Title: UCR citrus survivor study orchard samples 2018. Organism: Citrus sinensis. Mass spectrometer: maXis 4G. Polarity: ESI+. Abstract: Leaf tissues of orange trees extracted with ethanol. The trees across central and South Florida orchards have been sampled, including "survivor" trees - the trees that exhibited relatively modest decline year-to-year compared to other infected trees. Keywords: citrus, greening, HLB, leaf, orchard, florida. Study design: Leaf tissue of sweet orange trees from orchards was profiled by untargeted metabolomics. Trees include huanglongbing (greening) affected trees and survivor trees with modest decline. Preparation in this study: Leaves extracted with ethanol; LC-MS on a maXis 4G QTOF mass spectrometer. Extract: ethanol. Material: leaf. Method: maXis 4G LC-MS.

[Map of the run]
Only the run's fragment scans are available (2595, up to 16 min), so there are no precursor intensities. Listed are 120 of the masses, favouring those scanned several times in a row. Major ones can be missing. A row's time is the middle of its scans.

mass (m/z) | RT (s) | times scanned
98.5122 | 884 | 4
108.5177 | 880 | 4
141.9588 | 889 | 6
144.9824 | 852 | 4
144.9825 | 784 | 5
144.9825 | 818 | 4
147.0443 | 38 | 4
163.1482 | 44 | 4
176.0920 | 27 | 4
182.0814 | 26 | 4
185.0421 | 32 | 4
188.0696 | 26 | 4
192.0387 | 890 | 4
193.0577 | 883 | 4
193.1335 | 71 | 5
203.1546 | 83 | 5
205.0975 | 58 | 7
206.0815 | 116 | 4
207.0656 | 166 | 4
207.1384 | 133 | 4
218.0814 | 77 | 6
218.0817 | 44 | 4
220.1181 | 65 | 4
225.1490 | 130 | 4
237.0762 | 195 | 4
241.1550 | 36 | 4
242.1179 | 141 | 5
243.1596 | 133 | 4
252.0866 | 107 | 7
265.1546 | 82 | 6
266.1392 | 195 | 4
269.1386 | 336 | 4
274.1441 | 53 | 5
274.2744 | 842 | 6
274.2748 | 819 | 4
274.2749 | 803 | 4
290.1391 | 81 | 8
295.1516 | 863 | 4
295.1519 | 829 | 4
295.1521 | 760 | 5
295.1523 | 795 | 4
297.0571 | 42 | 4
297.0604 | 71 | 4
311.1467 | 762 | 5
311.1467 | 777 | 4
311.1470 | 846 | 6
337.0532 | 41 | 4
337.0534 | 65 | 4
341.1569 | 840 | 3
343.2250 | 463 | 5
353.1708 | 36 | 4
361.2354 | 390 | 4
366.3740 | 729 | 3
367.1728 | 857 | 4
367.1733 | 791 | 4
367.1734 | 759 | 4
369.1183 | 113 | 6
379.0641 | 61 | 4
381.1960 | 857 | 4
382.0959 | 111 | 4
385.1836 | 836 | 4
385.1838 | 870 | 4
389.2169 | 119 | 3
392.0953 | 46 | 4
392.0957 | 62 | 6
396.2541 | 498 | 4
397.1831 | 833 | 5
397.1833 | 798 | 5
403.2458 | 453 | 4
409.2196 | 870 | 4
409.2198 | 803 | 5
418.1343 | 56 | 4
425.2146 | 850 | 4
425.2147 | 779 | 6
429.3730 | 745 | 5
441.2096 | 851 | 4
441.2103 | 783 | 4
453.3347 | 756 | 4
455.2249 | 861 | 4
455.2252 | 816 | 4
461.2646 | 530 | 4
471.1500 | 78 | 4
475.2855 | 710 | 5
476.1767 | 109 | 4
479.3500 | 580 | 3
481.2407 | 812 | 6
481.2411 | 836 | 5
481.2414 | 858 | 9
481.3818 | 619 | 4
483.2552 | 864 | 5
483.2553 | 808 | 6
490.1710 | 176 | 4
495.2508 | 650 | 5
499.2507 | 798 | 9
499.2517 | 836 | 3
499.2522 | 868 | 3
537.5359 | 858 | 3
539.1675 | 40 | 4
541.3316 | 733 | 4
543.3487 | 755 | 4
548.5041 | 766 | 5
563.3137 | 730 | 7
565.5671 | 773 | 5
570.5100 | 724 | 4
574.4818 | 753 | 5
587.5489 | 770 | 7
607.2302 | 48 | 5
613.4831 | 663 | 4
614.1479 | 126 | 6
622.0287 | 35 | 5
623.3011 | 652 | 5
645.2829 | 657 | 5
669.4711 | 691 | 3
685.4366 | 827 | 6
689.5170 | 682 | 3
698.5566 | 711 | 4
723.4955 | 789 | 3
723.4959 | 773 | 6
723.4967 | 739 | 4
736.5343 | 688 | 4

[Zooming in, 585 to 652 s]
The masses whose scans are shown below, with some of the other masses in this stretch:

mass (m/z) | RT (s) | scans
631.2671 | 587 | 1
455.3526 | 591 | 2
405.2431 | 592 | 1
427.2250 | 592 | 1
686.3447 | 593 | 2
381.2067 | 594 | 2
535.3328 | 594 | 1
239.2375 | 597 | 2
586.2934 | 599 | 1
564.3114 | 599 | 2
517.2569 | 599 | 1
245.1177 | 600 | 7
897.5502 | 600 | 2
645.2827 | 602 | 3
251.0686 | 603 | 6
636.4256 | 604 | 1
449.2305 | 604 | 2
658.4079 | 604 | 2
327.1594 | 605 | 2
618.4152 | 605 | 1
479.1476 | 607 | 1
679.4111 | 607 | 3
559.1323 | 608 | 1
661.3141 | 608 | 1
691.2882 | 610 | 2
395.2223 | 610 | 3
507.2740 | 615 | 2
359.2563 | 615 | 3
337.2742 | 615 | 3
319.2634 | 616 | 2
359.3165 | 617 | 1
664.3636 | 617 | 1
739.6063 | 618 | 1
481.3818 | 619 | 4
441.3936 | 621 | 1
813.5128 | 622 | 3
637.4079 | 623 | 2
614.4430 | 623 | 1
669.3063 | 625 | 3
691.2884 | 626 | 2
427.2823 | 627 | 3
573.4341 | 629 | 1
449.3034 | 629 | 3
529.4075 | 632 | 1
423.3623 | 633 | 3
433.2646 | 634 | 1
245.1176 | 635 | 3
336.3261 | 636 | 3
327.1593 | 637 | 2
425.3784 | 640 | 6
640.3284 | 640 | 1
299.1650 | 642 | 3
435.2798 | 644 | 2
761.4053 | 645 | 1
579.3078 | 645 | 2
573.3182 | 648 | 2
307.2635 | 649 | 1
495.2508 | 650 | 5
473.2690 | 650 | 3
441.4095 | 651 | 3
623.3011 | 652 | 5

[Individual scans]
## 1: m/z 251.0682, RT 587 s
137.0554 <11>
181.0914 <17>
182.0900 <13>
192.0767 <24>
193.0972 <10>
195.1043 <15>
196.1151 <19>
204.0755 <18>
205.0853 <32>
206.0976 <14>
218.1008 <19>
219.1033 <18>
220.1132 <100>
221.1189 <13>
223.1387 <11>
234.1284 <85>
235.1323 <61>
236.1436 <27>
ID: Ion formula C14H12NaO3+; adduct and structure open. Another ion of the same compound would help confirm this.

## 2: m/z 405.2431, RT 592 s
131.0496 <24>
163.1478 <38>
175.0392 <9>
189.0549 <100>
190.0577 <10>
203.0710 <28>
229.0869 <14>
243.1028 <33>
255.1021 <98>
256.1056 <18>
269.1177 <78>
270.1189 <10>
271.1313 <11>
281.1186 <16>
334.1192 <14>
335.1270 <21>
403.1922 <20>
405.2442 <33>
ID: Tentative formulas, best first: C27H33O3+, score 0.82. If C27H33O3+: fragments: 281.1186 C18H17O3+, 269.1177 C17H17O3+, 255.1021 C16H15O3+, 243.1028 C15H15O3+, 229.0869 C14H13O3+, 203.0710 C12H11O3+, 189.0549 C11H9O3+, 175.0392 C10H7O3+, 163.1478 C12H19+, 131.0496 C9H7O+. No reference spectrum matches.

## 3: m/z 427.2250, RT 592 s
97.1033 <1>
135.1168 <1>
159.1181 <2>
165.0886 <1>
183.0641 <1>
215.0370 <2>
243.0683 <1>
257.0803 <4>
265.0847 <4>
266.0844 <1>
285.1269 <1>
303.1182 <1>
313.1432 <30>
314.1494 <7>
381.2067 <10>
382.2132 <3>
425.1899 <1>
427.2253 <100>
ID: Ion formula probably C25H27N6O+.

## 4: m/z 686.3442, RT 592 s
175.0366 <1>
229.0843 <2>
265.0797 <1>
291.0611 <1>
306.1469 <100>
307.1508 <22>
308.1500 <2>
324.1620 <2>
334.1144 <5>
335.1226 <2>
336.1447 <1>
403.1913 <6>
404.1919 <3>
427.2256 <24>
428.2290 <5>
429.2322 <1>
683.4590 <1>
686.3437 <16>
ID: Tentative formulas, best first: C35H54NNaO9P+, score 0.13. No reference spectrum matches.

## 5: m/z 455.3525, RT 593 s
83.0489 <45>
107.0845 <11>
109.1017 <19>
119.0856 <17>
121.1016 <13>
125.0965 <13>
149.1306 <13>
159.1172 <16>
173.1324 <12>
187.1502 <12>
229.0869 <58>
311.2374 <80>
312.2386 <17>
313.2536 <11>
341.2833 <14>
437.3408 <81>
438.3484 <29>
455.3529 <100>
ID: Ion formula C30H47O3+; adduct and structure open.
Peak formulas, by exact mass:
  83.0489: C5H7O+
  109.1017: C8H13+
  119.0856: C9H11+
  121.1016: C9H13+
  125.0965: C8H13O+
  159.1172: C12H15+
  173.1324: C13H17+
  229.0869: C14H13O3+
  311.2374: C22H31O+
  313.2536: C22H33O+
  341.2833: C24H37O+
  437.3408: C30H45O2+ (loss of H2O)
  438.3484: C30H46O2+•
  455.3529: C30H47O3+ precursor

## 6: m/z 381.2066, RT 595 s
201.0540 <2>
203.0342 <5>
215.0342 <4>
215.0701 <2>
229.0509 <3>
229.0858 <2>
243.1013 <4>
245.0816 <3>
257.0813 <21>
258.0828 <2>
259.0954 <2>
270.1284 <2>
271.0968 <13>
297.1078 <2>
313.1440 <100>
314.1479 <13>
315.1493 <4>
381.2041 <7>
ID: Likely formula C24H28O4 ([M+H]+, ion C24H29O4+). Class: Coumarins and derivatives.
Peak formulas, by exact mass:
  203.0342: C11H7O4+
  215.0342: C12H7O4+
  257.0813: C15H13O4+
  271.0968: C16H15O4+
  313.1440: C19H21O4+ (loss of C5H8)
  381.2041: C24H29O4+ precursor
Chance of each structure for C24H28O4 [M+H]+:
  0.48 Ponfolin, C=CC(C)(C)Oc1c2c(c(C(C)(C)C=C)c3oc(=O)ccc13)OC(C)(C)C=C2
  0.06 Clausarin, C=CC(C)(C)c1cc2c(O)c3c(c(C(C)(C)C=C)c2oc1=O)OC(C)(C)C=C3
  0.46 other

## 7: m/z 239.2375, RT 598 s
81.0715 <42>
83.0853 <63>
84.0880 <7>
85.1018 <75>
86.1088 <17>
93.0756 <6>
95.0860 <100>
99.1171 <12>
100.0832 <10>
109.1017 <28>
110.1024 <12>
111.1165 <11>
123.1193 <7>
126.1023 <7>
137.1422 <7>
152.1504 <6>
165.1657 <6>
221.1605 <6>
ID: Ion formula C16H31O+; adduct and structure open. Class: Fatty Acyls.
Peak formulas, by exact mass:
  83.0853: C6H11+
  85.1018: C6H13+
  95.0860: C7H11+
  99.1171: C7H15+
  109.1017: C8H13+
  111.1165: C8H15+

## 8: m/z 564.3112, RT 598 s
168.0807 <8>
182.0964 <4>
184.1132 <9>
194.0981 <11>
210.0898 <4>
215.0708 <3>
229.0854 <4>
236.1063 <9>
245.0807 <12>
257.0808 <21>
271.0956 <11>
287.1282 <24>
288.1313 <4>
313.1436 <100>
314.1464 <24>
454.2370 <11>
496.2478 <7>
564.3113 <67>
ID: Ion formula probably C37H42NO4+.
Peak formulas, by exact mass:
  168.0807: C12H10N+
  184.1132: C13H14N+
  229.0854: C14H13O3+
  245.0807: C14H13O4+
  257.0808: C15H13O4+
  287.1282: C17H19O4+
  313.1436: C19H21O4+
  454.2370: C30H32NO3+
  496.2478: C32H34NO4+ (loss of C5H8)
  564.3113: C37H42NO4+ precursor

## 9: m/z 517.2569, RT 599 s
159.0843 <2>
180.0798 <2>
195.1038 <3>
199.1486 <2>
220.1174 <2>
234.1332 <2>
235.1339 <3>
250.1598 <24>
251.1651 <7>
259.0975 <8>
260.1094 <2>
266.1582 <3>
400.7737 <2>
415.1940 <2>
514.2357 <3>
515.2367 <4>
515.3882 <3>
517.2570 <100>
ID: Ion formula probably C30H38NaO6+. Another ion of the same compound would help confirm this.

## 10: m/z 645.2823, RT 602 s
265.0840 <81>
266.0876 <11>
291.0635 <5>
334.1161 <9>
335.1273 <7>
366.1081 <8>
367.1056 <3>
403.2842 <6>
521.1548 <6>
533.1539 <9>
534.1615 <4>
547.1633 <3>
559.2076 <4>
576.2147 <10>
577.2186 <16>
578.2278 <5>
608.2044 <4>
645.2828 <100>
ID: Ion formula probably C39H42NaO7+.
Peak formulas, by exact mass:
  265.0840: C15H14NaO3+
  291.0635: C16H12NaO4+
  335.1273: C21H19O4+
  559.2076: C34H32NaO6+ (loss of C5H10O)
  576.2147: C34H33NaO7+•
  577.2186: C34H34NaO7+ (loss of C5H8)
  645.2828: C39H42NaO7+ precursor

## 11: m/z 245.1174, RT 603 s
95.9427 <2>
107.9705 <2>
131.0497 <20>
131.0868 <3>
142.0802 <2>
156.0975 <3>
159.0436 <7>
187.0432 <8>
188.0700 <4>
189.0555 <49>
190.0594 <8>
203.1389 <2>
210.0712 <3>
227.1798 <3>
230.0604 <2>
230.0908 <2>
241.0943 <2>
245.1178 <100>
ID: [M+H]+ of C15H16O3; a weak lead is Osthole, COc1ccc2ccc(=O)oc2c1CC=C(C)C or something close to it. Class: Coumarins and derivatives.
Peak formulas, by exact mass:
  131.0497: C9H7O+
  159.0436: C10H7O2+ (loss of C5H10O)
  189.0555: C11H9O3+ (loss of C4H8)
  245.1178: C15H17O3+ precursor
Chance of each structure for C15H16O3 [M+H]+:
  0.41 Osthole, COc1ccc2ccc(=O)oc2c1CC=C(C)C
  0.04 7-methoxy-8-pent-2-enylchromen-2-one, CCC=CCc1c(OC)ccc2ccc(=O)oc12
  0.55 other

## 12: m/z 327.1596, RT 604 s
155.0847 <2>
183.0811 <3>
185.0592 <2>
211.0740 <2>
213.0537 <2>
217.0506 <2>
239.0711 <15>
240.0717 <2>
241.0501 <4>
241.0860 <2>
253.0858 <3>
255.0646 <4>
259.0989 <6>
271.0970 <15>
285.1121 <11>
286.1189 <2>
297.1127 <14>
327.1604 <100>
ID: Likely formula C20H22O4 ([M+H]+, ion C20H23O4+).
Peak formulas, by exact mass:
  183.0811: C13H11O+
  185.0592: C12H9O2+
  217.0506: C12H9O4+
  239.0711: C15H11O3+ (loss of C5H12O)
  241.0501: C14H9O4+ (loss of C6H14)
  241.0860: C15H13O3+ (loss of C5H10O)
  253.0858: C16H13O3+ (loss of C4H10O)
  255.0646: C15H11O4+ (loss of C5H12)
  271.0970: C16H15O4+ (loss of C4H8)
  285.1121: C17H17O4+ (loss of C3H6)
  297.1127: C18H17O4+ (loss of C2H6)
Chance of each structure for C20H22O4 [M+H]+:
  0.29 Dentatin, C=CC(C)(C)c1c2c(c(OC)c3ccc(=O)oc13)C=CC(C)(C)O2
  0.17 C=CC(C)(C)c1c(OC)c2c(c3ccc(=O)oc13)OC(C)(C)C=C2
  0.54 other

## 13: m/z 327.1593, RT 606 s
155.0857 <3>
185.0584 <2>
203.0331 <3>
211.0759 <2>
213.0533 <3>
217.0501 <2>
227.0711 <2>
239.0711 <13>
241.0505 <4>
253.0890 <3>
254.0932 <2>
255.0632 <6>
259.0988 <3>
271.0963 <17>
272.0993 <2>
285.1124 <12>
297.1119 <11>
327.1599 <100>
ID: Likely formula C20H22O4 ([M+H]+, ion C20H23O4+).
Peak formulas, by exact mass:
  155.0857: C12H11+
  211.0759: C14H11O2+
  217.0501: C12H9O4+
  227.0711: C14H11O3+
  239.0711: C15H11O3+ (loss of C5H12O)
  241.0505: C14H9O4+ (loss of C6H14)
  254.0932: C16H14O3+•
  271.0963: C16H15O4+ (loss of C4H8)
  285.1124: C17H17O4+ (loss of C3H6)
  297.1119: C18H17O4+ (loss of C2H6)
  327.1599: C20H23O4+ precursor
Chance of each structure for C20H22O4 [M+H]+:
  0.29 Dentatin, C=CC(C)(C)c1c2c(c(OC)c3ccc(=O)oc13)C=CC(C)(C)O2
  0.17 C=CC(C)(C)c1c(OC)c2c(c3ccc(=O)oc13)OC(C)(C)C=C2
  0.54 other

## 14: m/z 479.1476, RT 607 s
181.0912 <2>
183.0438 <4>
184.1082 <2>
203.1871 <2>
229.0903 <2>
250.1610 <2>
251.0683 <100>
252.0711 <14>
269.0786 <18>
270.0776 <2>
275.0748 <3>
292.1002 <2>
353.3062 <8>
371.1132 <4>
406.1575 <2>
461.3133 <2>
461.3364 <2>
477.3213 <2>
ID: Ion formula C28H24NaO6+; adduct and structure open. Class: Coumarins and derivatives.
Peak formulas, by exact mass:
  183.0438: C12H7O2+
  251.0683: C14H12NaO3+
  269.0786: C14H14NaO4+

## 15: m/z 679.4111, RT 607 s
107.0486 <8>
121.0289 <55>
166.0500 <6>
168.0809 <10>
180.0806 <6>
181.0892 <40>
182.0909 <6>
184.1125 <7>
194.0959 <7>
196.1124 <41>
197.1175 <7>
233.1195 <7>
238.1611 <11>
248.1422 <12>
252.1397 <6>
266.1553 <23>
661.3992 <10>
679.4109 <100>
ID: Formula C33H52F2N8O5 ([M+H]+), rings plus double bonds: 11. No structure assigned.
Peak formulas, by exact mass:
  107.0486: C7H7O+
  166.0500: C8H8NO3+
  661.3992: C33H51F2N8O4+ (loss of H2O)
  679.4109: C33H53F2N8O5+ precursor

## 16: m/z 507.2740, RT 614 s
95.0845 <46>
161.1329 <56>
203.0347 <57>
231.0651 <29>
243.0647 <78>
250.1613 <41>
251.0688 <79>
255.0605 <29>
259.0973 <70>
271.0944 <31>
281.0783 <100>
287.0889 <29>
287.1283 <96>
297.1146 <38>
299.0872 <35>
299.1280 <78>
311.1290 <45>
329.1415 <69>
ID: Small ions: 161.1329 C12H17+. No formula scored well. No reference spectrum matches.

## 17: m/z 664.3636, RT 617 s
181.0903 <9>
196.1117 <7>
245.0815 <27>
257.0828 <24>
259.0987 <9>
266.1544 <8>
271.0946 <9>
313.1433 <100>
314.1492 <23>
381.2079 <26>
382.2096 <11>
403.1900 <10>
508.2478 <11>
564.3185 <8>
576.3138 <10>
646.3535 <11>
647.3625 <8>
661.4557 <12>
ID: Best formula C35H46FN7O5 as [M+H]+; not identified further.
Peak formulas, by exact mass:
  196.1117: C14H14N+
  564.3185: C31H42N5O5+
  646.3535: C35H45FN7O4+ (loss of H2O)

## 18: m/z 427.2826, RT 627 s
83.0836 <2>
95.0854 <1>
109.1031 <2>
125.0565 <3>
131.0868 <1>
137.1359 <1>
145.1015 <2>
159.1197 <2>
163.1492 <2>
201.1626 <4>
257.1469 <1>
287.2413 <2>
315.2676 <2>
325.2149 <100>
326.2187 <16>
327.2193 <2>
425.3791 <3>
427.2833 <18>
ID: Likely formula C25H40O4 ([M+Na]+, ion C25H40NaO4+).
Peak formulas, by exact mass:
  325.2149: C20H30NaO2+
  427.2833: C25H40NaO4+ precursor
Chance of each structure for C25H40O4 [M+Na]+:
  0.06 CCC(C)C(=O)OC1CC(C)CC2C(C)=CC(C)C(CCC3CCCC(=O)O3)C12
  0.04 CCC(C)C(=O)OC12CC3CC(C4(O)CCCC4)(C1)CC(C1(O)CCCC1)(C3)C2
  0.90 other

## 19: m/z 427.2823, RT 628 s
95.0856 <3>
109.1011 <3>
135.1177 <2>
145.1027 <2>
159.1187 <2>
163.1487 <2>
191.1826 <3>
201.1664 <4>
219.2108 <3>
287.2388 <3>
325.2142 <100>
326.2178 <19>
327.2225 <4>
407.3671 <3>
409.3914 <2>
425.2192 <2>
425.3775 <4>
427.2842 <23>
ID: Likely formula C25H40O4 ([M+Na]+, ion C25H40NaO4+).
Peak formulas, by exact mass:
  325.2142: C20H30NaO2+
  427.2842: C25H40NaO4+ precursor
Chance of each structure for C25H40O4 [M+Na]+:
  0.06 CCC(C)C(=O)OC1CC(C)CC2C(C)=CC(C)C(CCC3CCCC(=O)O3)C12
  0.04 CCC(C)C(=O)OC12CC3CC(C4(O)CCCC4)(C1)CC(C1(O)CCCC1)(C3)C2
  0.90 other

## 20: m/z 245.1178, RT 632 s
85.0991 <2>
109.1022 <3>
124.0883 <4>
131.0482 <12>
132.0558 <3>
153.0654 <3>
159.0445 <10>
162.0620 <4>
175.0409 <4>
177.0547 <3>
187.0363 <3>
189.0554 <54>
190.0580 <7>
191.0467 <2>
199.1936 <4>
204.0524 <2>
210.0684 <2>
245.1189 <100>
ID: Likely formula C15H16O3 ([M+H]+, ion C15H17O3+). Class: Coumarins and derivatives.
Peak formulas, by exact mass:
  109.1022: C8H13+
  159.0445: C10H7O2+ (loss of C5H10O)
  177.0547: C10H9O3+ (loss of C5H8)
  189.0554: C11H9O3+ (loss of C4H8)
  245.1189: C15H17O3+ precursor
Chance of each structure:
  0.25 Osthole, COc1ccc2ccc(=O)oc2c1CC=C(C)C as [M+H]+
  0.06 7-methoxy-8-pent-2-enylchromen-2-one, CCC=CCc1c(OC)ccc2ccc(=O)oc12 as [M+H]+
  0.06 Osthol, COc1ccc2ccc(=O)oc2c1CCC(C)(C)O as [M+H-H2O]+
  0.03 7-methoxy-8-(3-methylbut-3-enyl)chromen-2-one, C=C(C)CCc1c(OC)ccc2ccc(=O)oc12 as [M+H]+
  0.60 other

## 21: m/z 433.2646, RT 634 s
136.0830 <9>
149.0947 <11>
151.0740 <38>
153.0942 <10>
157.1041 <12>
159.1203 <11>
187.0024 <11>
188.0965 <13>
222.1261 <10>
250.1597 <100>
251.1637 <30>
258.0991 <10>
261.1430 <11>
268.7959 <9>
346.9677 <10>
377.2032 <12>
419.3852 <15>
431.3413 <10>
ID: Neutral losses: C4H8 to 377.2032. No formula scored well. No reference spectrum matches.

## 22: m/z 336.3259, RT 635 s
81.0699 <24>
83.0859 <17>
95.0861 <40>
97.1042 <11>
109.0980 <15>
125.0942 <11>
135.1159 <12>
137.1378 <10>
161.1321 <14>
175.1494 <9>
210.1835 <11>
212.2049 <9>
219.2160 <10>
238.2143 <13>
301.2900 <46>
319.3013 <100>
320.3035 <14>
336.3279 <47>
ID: Ion formula C22H42NO+; adduct and structure open.
Peak formulas, by exact mass:
  81.0699: C6H9+
  83.0859: C6H11+
  95.0861: C7H11+
  161.1321: C12H17+
  175.1494: C13H19+
  301.2900: C22H37+ (loss of H2O + NH3)
  319.3013: C22H39O+ (loss of NH3)
  336.3279: C22H42NO+ precursor

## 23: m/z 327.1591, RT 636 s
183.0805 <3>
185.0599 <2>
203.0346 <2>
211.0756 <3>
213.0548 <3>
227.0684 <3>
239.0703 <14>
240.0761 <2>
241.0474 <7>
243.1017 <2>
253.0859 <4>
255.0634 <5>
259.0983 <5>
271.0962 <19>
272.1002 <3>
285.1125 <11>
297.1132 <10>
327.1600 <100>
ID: Likely formula C20H22O4 ([M+H]+, ion C20H23O4+).
Peak formulas, by exact mass:
  183.0805: C13H11O+
  185.0599: C12H9O2+
  203.0346: C11H7O4+
  211.0756: C14H11O2+
  213.0548: C13H9O3+
  239.0703: C15H11O3+ (loss of C5H12O)
  243.1017: C15H15O3+ (loss of C5H8O)
  253.0859: C16H13O3+ (loss of C4H10O)
  271.0962: C16H15O4+ (loss of C4H8)
  285.1125: C17H17O4+ (loss of C3H6)
  297.1132: C18H17O4+ (loss of C2H6)
  327.1600: C20H23O4+ precursor
Chance of each structure for C20H22O4 [M+H]+:
  0.29 Dentatin, C=CC(C)(C)c1c2c(c(OC)c3ccc(=O)oc13)C=CC(C)(C)O2
  0.17 C=CC(C)(C)c1c(OC)c2c(c3ccc(=O)oc13)OC(C)(C)C=C2
  0.54 other

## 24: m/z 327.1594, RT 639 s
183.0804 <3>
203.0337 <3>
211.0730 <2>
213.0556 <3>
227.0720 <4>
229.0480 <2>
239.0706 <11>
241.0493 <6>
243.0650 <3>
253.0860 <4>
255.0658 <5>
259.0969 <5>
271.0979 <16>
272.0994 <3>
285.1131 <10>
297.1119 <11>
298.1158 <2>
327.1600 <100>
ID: Likely formula C20H22O4 ([M+H]+, ion C20H23O4+).
Peak formulas, by exact mass:
  183.0804: C13H11O+
  203.0337: C11H7O4+
  213.0556: C13H9O3+
  239.0706: C15H11O3+ (loss of C5H12O)
  241.0493: C14H9O4+ (loss of C6H14)
  243.0650: C14H11O4+ (loss of C6H12)
  253.0860: C16H13O3+ (loss of C4H10O)
  255.0658: C15H11O4+ (loss of C5H12)
  259.0969: C15H15O4+ (loss of C5H8)
  271.0979: C16H15O4+ (loss of C4H8)
  285.1131: C17H17O4+ (loss of C3H6)
  297.1119: C18H17O4+ (loss of C2H6)
  327.1600: C20H23O4+ precursor
Chance of each structure for C20H22O4 [M+H]+:
  0.29 Dentatin, C=CC(C)(C)c1c2c(c(OC)c3ccc(=O)oc13)C=CC(C)(C)O2
  0.17 C=CC(C)(C)c1c(OC)c2c(c3ccc(=O)oc13)OC(C)(C)C=C2
  0.54 other

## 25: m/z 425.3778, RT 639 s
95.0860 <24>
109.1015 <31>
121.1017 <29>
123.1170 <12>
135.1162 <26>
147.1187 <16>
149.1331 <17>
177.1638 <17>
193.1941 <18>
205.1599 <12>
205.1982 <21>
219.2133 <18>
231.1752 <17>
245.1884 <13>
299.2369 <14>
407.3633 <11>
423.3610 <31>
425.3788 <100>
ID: Ion formula C30H49O+; adduct and structure open. Class: Prenol lipids.
Peak formulas, by exact mass:
  95.0860: C7H11+
  109.1015: C8H13+
  121.1017: C9H13+
  123.1170: C9H15+
  135.1162: C10H15+
  149.1331: C11H17+
  177.1638: C13H21+
  205.1599: C14H21O+
  231.1752: C16H23O+
  299.2369: C21H31O+
  425.3788: C30H49O+ precursor

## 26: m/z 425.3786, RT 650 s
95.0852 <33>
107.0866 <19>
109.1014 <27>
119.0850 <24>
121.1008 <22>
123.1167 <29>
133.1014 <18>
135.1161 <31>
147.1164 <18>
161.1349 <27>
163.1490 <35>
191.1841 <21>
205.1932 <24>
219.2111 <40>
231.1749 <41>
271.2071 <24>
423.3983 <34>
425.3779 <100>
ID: Ion formula C30H49O+; adduct and structure open. Class: Prenol lipids.
Peak formulas, by exact mass:
  95.0852: C7H11+
  107.0866: C8H11+
  109.1014: C8H13+
  119.0850: C9H11+
  121.1008: C9H13+
  123.1167: C9H15+
  133.1014: C10H13+
  135.1161: C10H15+
  147.1164: C11H15+
  163.1490: C12H19+
  219.2111: C16H27+
  231.1749: C16H23O+
  271.2071: C19H27O+
  425.3779: C30H49O+ precursor
Chance of each structure:
  0.10 Uvaol, CC1CCC2(CO)CCC3(C)C(=CCC4C5(C)CCC(O)C(C)(C)C5CCC43C)C2C1C as [M+H-H2O]+
  0.06 Lupenone, C=C(C)C1CCC2(C)CCC3(C)C(CCC4C5(C)CCC(=O)C(C)(C)C5CCC43C)C12 as [M+H]+
  0.04 Betulin, C=C(C)C1CCC2(CO)CCC3(C)C(CCC4C5(C)CCC(O)C(C)(C)C5CCC43C)C12 as [M+H-H2O]+
  0.80 other

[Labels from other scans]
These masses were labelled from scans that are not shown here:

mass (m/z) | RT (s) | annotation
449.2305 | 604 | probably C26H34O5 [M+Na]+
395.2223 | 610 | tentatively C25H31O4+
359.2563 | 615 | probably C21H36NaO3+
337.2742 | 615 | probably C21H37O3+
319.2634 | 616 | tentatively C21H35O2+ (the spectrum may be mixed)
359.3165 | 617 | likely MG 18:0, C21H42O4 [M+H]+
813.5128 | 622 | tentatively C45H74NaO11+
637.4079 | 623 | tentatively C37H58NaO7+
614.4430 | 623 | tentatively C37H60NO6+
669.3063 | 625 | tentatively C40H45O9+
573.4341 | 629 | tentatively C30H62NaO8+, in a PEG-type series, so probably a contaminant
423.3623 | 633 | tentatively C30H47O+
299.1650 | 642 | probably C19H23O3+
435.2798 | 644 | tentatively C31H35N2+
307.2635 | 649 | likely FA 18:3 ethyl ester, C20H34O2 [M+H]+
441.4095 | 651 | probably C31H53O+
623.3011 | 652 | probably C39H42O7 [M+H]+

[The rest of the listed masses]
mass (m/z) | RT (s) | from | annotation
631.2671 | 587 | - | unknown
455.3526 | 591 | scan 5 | C30H47O3+
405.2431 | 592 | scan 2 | unknown
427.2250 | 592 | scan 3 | tentatively C25H27N6O+
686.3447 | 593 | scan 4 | unknown
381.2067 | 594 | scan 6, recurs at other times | probably C24H28O4 [M+H]+ (perhaps background, or a peak's tail)
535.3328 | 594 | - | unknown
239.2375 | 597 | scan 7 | C16H31O+
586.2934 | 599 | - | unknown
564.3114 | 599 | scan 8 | tentatively C37H42NO4+
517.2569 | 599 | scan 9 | tentatively C30H38NaO6+
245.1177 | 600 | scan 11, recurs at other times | tentatively Osthole or an isomer, C15H16O3 [M+H]+ (perhaps background, or a peak's tail)
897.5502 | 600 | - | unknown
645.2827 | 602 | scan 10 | tentatively C39H42NaO7+
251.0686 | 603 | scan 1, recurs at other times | probably C14H12NaO3+ (perhaps background, or a peak's tail)
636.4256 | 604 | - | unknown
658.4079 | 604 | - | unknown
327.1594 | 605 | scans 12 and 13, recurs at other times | probably C20H22O4 [M+H]+ (perhaps background, or a peak's tail)
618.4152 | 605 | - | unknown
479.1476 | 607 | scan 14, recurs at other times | C28H24NaO6+ (perhaps background, or a peak's tail)
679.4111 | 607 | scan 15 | probably C33H52F2N8O5 [M+H]+
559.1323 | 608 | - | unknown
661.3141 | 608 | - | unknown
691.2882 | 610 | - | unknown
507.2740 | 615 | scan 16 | unknown
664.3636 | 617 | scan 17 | probably C35H46FN7O5 [M+H]+
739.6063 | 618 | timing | probably [2M+Na]+ of the molecule that gives 359.3165 (likely MG 18:0)
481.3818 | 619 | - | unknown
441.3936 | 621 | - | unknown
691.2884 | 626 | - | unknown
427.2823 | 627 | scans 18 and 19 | probably C25H40O4 [M+Na]+
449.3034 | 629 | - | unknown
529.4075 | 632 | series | likely a PEG-type polymer or detergent, in a series with steps of C2H4O
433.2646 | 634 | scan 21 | unknown
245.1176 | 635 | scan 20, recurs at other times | probably C15H16O3 [M+H]+ (perhaps background, or a peak's tail)
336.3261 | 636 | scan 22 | C22H42NO+
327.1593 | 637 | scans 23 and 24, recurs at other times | probably C20H22O4 [M+H]+ (perhaps background, or a peak's tail)
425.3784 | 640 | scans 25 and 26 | C30H49O+
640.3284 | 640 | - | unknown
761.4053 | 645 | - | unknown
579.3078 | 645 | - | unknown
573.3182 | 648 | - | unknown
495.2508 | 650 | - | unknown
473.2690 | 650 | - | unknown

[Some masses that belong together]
- At 617 s, 2 masses probably come from one molecule, likely MG 18:0 (C21H42O4): 359.3165 [M+H]+ and 739.6063 [2M+Na]+.